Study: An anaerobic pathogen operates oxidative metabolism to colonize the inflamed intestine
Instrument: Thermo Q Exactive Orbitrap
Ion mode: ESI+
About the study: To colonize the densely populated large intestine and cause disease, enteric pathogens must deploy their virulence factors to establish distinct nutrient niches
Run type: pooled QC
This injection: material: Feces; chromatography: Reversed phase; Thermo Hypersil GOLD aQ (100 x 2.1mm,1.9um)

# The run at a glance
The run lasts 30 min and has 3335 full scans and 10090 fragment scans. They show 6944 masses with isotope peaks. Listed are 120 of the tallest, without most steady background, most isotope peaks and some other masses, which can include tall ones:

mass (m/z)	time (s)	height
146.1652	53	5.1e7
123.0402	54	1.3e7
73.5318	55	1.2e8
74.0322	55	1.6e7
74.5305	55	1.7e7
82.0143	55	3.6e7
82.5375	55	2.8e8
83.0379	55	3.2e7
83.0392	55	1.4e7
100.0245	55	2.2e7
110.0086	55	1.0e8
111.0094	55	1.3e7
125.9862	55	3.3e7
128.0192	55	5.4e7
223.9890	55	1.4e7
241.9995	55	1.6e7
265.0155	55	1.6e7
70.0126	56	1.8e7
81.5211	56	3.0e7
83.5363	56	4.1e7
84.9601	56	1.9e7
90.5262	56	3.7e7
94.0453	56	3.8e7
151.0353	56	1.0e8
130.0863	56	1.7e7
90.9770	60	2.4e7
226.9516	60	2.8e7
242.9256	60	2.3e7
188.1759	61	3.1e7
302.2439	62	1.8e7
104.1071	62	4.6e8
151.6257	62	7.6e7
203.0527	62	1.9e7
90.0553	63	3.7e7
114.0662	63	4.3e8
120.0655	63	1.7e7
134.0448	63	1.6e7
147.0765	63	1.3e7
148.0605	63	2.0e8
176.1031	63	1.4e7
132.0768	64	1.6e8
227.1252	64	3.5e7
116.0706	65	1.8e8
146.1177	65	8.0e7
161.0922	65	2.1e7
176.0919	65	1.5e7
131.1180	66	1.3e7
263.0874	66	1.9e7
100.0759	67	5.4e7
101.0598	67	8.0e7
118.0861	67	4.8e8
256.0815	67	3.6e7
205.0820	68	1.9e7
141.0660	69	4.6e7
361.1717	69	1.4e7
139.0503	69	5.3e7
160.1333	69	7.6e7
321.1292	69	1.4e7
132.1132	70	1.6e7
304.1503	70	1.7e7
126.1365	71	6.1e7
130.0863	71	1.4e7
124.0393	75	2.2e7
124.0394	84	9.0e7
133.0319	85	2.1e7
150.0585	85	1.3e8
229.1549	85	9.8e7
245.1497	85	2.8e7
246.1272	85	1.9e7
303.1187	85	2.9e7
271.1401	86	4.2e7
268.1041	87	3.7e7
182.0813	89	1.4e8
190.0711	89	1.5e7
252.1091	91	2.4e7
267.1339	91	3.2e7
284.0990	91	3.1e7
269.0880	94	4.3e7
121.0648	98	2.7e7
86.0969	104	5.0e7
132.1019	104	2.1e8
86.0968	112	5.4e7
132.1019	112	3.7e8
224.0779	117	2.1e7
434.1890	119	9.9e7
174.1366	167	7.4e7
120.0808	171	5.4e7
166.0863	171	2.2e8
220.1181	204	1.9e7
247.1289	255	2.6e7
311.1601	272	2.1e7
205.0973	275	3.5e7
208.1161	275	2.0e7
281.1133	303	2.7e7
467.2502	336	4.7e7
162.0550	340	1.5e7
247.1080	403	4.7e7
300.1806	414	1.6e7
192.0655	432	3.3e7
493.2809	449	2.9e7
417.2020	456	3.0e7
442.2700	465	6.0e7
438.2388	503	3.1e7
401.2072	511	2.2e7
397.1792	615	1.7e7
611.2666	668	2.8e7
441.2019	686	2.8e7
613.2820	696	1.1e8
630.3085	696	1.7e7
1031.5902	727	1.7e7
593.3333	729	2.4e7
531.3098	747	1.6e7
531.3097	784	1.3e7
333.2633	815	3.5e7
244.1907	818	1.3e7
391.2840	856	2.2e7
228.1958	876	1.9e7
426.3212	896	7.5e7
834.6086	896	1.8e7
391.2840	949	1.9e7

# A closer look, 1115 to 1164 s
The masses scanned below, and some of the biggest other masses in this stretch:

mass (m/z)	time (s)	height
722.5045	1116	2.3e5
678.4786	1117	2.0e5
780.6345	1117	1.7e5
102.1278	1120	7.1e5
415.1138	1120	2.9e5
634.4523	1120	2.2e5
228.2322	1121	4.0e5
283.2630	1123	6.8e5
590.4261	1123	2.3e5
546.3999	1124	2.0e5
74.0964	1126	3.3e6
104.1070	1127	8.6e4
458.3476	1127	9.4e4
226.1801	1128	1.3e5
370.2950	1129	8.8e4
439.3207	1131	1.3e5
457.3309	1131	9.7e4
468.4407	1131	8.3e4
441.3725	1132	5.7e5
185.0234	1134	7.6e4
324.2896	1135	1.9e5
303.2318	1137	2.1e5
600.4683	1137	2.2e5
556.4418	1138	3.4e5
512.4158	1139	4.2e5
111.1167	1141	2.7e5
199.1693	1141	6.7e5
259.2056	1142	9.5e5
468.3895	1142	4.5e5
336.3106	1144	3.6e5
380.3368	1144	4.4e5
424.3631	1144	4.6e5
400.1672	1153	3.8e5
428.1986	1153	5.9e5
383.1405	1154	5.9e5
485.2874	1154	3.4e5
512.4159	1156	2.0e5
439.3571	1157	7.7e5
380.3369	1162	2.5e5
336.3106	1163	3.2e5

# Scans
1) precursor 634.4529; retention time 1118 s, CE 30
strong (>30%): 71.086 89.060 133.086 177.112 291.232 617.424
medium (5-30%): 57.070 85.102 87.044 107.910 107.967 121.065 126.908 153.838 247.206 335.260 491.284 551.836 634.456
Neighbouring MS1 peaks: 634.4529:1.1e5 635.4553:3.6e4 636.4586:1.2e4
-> [M+NH4]+ of C33H60O10. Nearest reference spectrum Nonoxynol-9, CCCCCCCCCc1ccc(OCCOCCOCCOCCOCCOCCOCCOCCOCCO)cc1; the fit is partial, so an isomer is as likely. (Benzenoids > Phenol ethers).
Peak assignments: 57.070: C4H9+; 71.086: C5H11+; 85.102: C6H13+; 87.044: C4H7O2+; 89.060: C4H9O2+; 121.065: C8H9O+; 133.086: C6H13O3+; 177.112: C8H17O4+; 247.206: C17H27O+; 291.232: C19H31O2+; 491.284: C24H43O10+; 634.456: C33H64NO10+ precursor

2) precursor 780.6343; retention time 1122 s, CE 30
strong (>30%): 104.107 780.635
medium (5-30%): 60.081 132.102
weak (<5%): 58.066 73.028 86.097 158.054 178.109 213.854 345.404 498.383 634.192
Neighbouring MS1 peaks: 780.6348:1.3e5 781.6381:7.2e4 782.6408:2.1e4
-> C46H86NO8+; most likely C46H86NO8 as [M]+. No structure assigned. Estimated probability 0.90. Class: Glycerolipids.
Peak assignments: 60.081: C3H10N+; 73.028: C3H5O2+; 86.097: C5H12N+; 104.107: C5H14NO+; 132.102: C6H14NO2+; 780.635: C46H86NO8+ precursor

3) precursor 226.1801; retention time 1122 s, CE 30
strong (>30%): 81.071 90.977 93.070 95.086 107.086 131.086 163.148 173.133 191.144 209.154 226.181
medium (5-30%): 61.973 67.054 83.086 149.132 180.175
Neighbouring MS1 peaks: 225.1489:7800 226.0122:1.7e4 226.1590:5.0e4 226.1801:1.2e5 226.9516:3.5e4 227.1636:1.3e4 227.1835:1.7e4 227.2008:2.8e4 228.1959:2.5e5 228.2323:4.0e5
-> The ion is C13H24NO2+. Estimated probability 0.98.
Peak assignments: 67.054: C5H7+; 81.071: C6H9+; 83.086: C6H11+; 93.070: C7H9+; 95.086: C7H11+; 107.086: C8H11+; 131.086: C10H11+; 149.132: C11H17+ loss of C2H7NO2; 163.148: C12H19+ loss of CH5NO2; 173.133: C13H17+ loss of 2 H2O + NH3; 180.175: C12H22N+ loss of CH2O2; 191.144: C13H19O+ loss of H2O + NH3; 209.154: C13H21O2+ loss of NH3; 226.181: C13H24NO2+ precursor

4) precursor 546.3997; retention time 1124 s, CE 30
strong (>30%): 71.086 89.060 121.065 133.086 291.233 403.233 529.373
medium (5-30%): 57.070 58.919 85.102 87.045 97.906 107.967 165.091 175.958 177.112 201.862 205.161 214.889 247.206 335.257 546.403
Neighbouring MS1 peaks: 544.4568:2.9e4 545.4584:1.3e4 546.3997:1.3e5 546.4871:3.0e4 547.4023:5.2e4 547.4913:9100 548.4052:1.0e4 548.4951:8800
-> Tentatively CCCCCCCCCc1ccc(OCCOCCOCCOCCOCCOCCOCCO)cc1 (C29H52O8, [M+NH4]+). Estimated probability 0.54. Class: Phenol ethers.
Peak assignments: 57.070: C4H9+; 71.086: C5H11+; 85.102: C6H13+; 87.045: C4H7O2+; 121.065: C8H9O+; 165.091: C10H13O2+; 247.206: C17H27O+; 291.233: C19H31O2+; 403.233: C20H35O8+; 529.373: C29H53O8+ loss of NH3; 546.403: C29H56NO8+ precursor
Chance of each structure for C29H52O8 [M+NH4]+: 0.54 CCCCCCCCCc1ccc(OCCOCCOCCOCCOCCOCCOCCO)cc1; 0.09 CCCCCCC(C)(C)c1ccc(OCCOCCOCCOCCOCCOCCOCCO)cc1; 0.04 CCC(C)CCC(CC)c1ccc(OCCOCCOCCOCCOCCOCCOCCO)cc1; 0.33 something else

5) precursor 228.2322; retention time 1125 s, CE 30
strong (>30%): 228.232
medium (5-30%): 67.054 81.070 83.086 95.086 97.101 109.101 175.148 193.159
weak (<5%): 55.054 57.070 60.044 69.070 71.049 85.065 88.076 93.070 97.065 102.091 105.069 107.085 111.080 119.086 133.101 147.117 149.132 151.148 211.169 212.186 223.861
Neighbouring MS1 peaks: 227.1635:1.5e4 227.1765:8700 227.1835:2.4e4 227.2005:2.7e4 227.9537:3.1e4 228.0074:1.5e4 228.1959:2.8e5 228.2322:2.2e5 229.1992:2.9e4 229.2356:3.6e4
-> C14H30NO+; most likely C14H29NO as [M+H]+. No structure assigned. Estimated probability 0.96.
Peak assignments: 55.054: C4H7+; 57.070: C4H9+; 60.044: C2H6NO+; 67.054: C5H7+; 69.070: C5H9+; 71.049: C4H7O+; 81.070: C6H9+; 83.086: C6H11+; 85.065: C5H9O+; 88.076: C4H10NO+; 93.070: C7H9+; 95.086: C7H11+; 97.065: C6H9O+; 97.101: C7H13+; 102.091: C5H12NO+; 107.085: C8H11+; 109.101: C8H13+; 111.080: C7H11O+; 151.148: C11H19+; 228.232: C14H30NO+ precursor
Chance of each structure for C14H29NO [M+H]+: 0.27 2-aminotetradec-3-en-1-ol, CCCCCCCCCCC=CC(N)CO; 0.73 something else

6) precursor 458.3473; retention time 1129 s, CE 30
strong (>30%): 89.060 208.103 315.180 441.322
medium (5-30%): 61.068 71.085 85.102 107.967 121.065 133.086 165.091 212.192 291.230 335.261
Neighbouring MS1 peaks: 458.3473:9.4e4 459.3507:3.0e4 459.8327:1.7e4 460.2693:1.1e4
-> Tentatively CCCCCCC(C)(C)c1ccc(OCCOCCOCCOCCOCCO)cc1 or a related isomer (C25H44O6, [M+NH4]+). Estimated probability 0.52. Class: Benzene and substituted derivatives.
Peak assignments: 71.085: C5H11+; 85.102: C6H13+; 121.065: C8H9O+; 165.091: C10H13O2+; 315.180: C16H27O6+; 441.322: C25H45O6+ loss of NH3
Chance of each structure for C25H44O6 [M+NH4]+: 0.40 CCCCCCC(C)(C)c1ccc(OCCOCCOCCOCCOCCO)cc1; 0.12 CCCCCCCCCc1ccc(OCCOCCOCCOCCOCCO)cc1; 0.03 CCC(C)CCC(CC)c1ccc(OCCOCCOCCOCCOCCO)cc1; 0.45 something else

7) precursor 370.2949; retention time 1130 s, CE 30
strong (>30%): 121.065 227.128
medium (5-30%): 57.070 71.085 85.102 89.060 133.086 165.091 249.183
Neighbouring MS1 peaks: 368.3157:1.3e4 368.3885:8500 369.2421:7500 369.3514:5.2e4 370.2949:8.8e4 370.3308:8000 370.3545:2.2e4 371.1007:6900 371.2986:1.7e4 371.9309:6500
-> C21H40NO4+; most likely C21H36O4 as [M+NH4]+. No structure assigned. Estimated probability 0.97. Class: Phenol ethers.
Peak assignments: 57.070: C4H9+; 71.085: C5H11+; 85.102: C6H13+; 121.065: C8H9O+; 165.091: C10H13O2+; 227.128: C12H19O4+

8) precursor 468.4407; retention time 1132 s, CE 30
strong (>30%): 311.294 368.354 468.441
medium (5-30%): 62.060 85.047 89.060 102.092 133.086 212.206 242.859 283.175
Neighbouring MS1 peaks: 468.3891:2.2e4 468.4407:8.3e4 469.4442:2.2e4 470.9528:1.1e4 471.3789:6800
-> Tentatively CCCCCCCCCCCCCCCCCC(=O)OCCN1C(C)(C)CC(O)CC1(C)C or a related isomer (C29H57NO3, [M+H]+). Estimated probability 0.51.
Peak assignments: 62.060: C2H8NO+; 102.092: C5H12NO+; 311.294: C20H39O2+; 468.441: C29H58NO3+ precursor
Chance of each structure for C29H57NO3 [M+H]+: 0.39 CCCCCCCCCCCCCCCCCC(=O)OCCN1C(C)(C)CC(O)CC1(C)C; 0.61 something else

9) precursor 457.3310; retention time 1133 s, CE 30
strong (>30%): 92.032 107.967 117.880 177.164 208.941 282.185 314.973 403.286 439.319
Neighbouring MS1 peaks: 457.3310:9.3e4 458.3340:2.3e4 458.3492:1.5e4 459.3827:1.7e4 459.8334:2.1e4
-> Best ion formula, uncertain: C29H45O4+. Some main peaks are unassigned, so the spectrum may be mixed.

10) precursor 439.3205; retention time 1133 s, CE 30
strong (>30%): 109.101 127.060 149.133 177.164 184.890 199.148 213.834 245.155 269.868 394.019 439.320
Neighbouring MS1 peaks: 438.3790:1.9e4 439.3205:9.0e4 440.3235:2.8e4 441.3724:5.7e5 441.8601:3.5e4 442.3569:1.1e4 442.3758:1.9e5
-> Best ion formula, uncertain: C29H43O3+. Estimated probability 0.74.
Peak assignments: 109.101: C8H13+; 149.133: C11H17+; 177.164: C13H21+; 199.148: C15H19+; 245.155: C16H21O2+; 439.320: C29H43O3+ precursor
Chance of each structure for C29H42O3 [M+H]+: 0.12 Cc1c(O)c(O)cc2c1CC=C1C2(C)CCC2(C)C3CC(C)(CO)CCC3(C)CCC12C; 0.88 something else

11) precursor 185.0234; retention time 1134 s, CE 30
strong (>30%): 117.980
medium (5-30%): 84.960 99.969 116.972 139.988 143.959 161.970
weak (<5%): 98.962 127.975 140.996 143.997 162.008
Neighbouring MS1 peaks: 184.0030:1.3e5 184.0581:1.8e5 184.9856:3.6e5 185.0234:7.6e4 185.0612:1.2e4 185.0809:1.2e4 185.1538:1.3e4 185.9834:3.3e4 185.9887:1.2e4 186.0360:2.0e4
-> Likely inorganic or metal-containing ion. This scan alone may not settle the call. Estimated probability 0.78. The spectrum may be mixed.

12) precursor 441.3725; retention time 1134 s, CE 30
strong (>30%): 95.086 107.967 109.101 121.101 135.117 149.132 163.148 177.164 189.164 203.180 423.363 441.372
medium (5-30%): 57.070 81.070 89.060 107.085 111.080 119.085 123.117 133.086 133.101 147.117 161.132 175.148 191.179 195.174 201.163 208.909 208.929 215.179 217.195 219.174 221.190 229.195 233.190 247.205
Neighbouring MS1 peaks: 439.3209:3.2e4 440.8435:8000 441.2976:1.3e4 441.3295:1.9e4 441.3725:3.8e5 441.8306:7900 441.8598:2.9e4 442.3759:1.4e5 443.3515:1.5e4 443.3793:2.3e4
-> The ion is C30H49O2+. Estimated probability 1.00. Class: Prenol lipids.
Peak assignments: 57.070: C4H9+; 81.070: C6H9+; 95.086: C7H11+; 107.085: C8H11+; 109.101: C8H13+; 111.080: C7H11O+; 119.085: C9H11+; 121.101: C9H13+; 123.117: C9H15+; 133.101: C10H13+; 135.117: C10H15+; 147.117: C11H15+; 149.132: C11H17+; 161.132: C12H17+; 163.148: C12H19+; 175.148: C13H19+; 177.164: C13H21+; 189.164: C14H21+; 191.179: C14H23+; 195.174: C13H23O+; 201.163: C15H21+; 203.180: C15H23+; 215.179: C16H23+; 217.195: C16H25+; 219.174: C15H23O+; 221.190: C15H25O+; 229.195: C17H25+; 233.190: C16H25O+; 247.205: C17H27O+; 423.363: C30H47O+ loss of H2O; 441.372: C30H49O2+ precursor

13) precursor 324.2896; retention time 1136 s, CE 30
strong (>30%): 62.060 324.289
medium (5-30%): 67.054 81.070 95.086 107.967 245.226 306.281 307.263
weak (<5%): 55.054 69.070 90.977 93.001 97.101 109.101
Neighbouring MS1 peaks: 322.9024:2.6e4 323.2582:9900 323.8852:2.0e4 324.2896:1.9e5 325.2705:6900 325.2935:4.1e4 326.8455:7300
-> [M+H]+ of NAE 18:2, C20H37NO2. Estimated probability 0.97.
Peak assignments: 62.060: C2H8NO+; 67.054: C5H7+; 69.070: C5H9+; 81.070: C6H9+; 95.086: C7H11+; 97.101: C7H13+; 245.226: C18H29+; 307.263: C20H35O2+ loss of NH3; 324.289: C20H38NO2+ precursor

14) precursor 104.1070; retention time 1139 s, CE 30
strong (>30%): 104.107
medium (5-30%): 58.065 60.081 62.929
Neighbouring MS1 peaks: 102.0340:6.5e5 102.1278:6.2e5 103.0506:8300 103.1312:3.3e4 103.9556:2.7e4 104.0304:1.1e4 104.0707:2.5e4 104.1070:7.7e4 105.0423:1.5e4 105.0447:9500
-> The ion is C5H14NO+. Estimated probability 1.00. Class: Organonitrogen compounds. May be an in-source fragment.
Peak assignments: 58.065: C3H8N+ loss of C2H6O; 60.081: C3H10N+ loss of C2H4O; 104.107: C5H14NO+ precursor

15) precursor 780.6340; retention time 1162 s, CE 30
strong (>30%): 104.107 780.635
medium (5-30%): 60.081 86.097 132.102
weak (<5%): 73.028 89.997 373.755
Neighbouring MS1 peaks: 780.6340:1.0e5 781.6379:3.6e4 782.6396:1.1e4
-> C46H86NO8+; most likely C46H86NO8 as [M]+. No structure assigned. Estimated probability 0.90. Class: Glycerolipids.
Peak assignments: 60.081: C3H10N+; 73.028: C3H5O2+; 86.097: C5H12N+; 104.107: C5H14NO+; 132.102: C6H14NO2+; 780.635: C46H86NO8+ precursor

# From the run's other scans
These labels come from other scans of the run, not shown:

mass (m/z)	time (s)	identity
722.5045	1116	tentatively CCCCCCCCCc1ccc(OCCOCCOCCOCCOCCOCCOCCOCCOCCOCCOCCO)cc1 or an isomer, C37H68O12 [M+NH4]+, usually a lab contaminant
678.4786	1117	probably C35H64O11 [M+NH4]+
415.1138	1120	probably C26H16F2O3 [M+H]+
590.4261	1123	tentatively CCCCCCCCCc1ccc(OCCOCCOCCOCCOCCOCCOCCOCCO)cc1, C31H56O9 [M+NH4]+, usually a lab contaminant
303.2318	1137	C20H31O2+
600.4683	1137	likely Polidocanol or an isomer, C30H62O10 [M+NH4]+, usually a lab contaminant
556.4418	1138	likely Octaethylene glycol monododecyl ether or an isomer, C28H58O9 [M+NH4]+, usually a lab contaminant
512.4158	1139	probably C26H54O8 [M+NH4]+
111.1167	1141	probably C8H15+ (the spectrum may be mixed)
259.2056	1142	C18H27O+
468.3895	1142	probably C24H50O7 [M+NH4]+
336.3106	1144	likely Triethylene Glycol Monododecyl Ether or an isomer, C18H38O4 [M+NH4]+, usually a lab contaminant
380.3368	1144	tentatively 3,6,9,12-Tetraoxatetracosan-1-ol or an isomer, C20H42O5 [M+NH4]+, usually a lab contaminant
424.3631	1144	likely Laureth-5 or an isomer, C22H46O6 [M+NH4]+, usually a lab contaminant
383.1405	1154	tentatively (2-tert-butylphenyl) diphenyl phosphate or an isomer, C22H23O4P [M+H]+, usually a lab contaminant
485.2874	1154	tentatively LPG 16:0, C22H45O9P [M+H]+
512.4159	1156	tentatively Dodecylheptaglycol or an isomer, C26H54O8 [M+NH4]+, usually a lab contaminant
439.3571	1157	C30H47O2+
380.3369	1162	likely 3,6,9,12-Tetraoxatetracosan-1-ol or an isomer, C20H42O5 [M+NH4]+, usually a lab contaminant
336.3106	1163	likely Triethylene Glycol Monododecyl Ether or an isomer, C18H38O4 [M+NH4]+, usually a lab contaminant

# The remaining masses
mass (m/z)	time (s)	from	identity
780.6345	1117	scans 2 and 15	probably C46H86NO8 [M]+
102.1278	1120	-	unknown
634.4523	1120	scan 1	tentatively Nonoxynol-9 or an isomer, C33H60O10 [M+NH4]+, usually a lab contaminant
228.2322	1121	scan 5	probably C14H29NO [M+H]+
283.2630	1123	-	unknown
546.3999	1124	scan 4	tentatively CCCCCCCCCc1ccc(OCCOCCOCCOCCOCCOCCOCCO)cc1, C29H52O8 [M+NH4]+, usually a lab contaminant
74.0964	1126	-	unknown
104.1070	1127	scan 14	C5H14NO+
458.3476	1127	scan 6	tentatively CCCCCCC(C)(C)c1ccc(OCCOCCOCCOCCOCCO)cc1 or an isomer, C25H44O6 [M+NH4]+, usually a lab contaminant
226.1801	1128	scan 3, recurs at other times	C13H24NO2+ (perhaps background, or a peak's tail)
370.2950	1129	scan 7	probably C21H36O4 [M+NH4]+
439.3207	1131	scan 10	tentatively C29H43O3+
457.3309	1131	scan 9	tentatively C29H45O4+ (the spectrum may be mixed)
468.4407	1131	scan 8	tentatively CCCCCCCCCCCCCCCCCC(=O)OCCN1C(C)(C)CC(O)CC1(C)C or an isomer, C29H57NO3 [M+H]+, usually a lab contaminant
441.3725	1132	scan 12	C30H49O2+
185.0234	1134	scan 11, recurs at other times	probably an inorganic or metal-containing ion (perhaps background, or a peak's tail)
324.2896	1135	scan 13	NAE 18:2, C20H37NO2 [M+H]+
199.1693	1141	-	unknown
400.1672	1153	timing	probably [M+NH4]+ of the molecule that gives 383.1405 (tentatively (2-tert-butylphenyl) diphenyl phosphate or an isomer), usually a lab contaminant
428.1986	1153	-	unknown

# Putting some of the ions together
- At 1154 s, 2 masses probably come from one molecule, tentatively (2-tert-butylphenyl) diphenyl phosphate or an isomer (C22H23O4P), usually a lab contaminant: 383.1405 [M+H]+ and 400.1672 [M+NH4]+.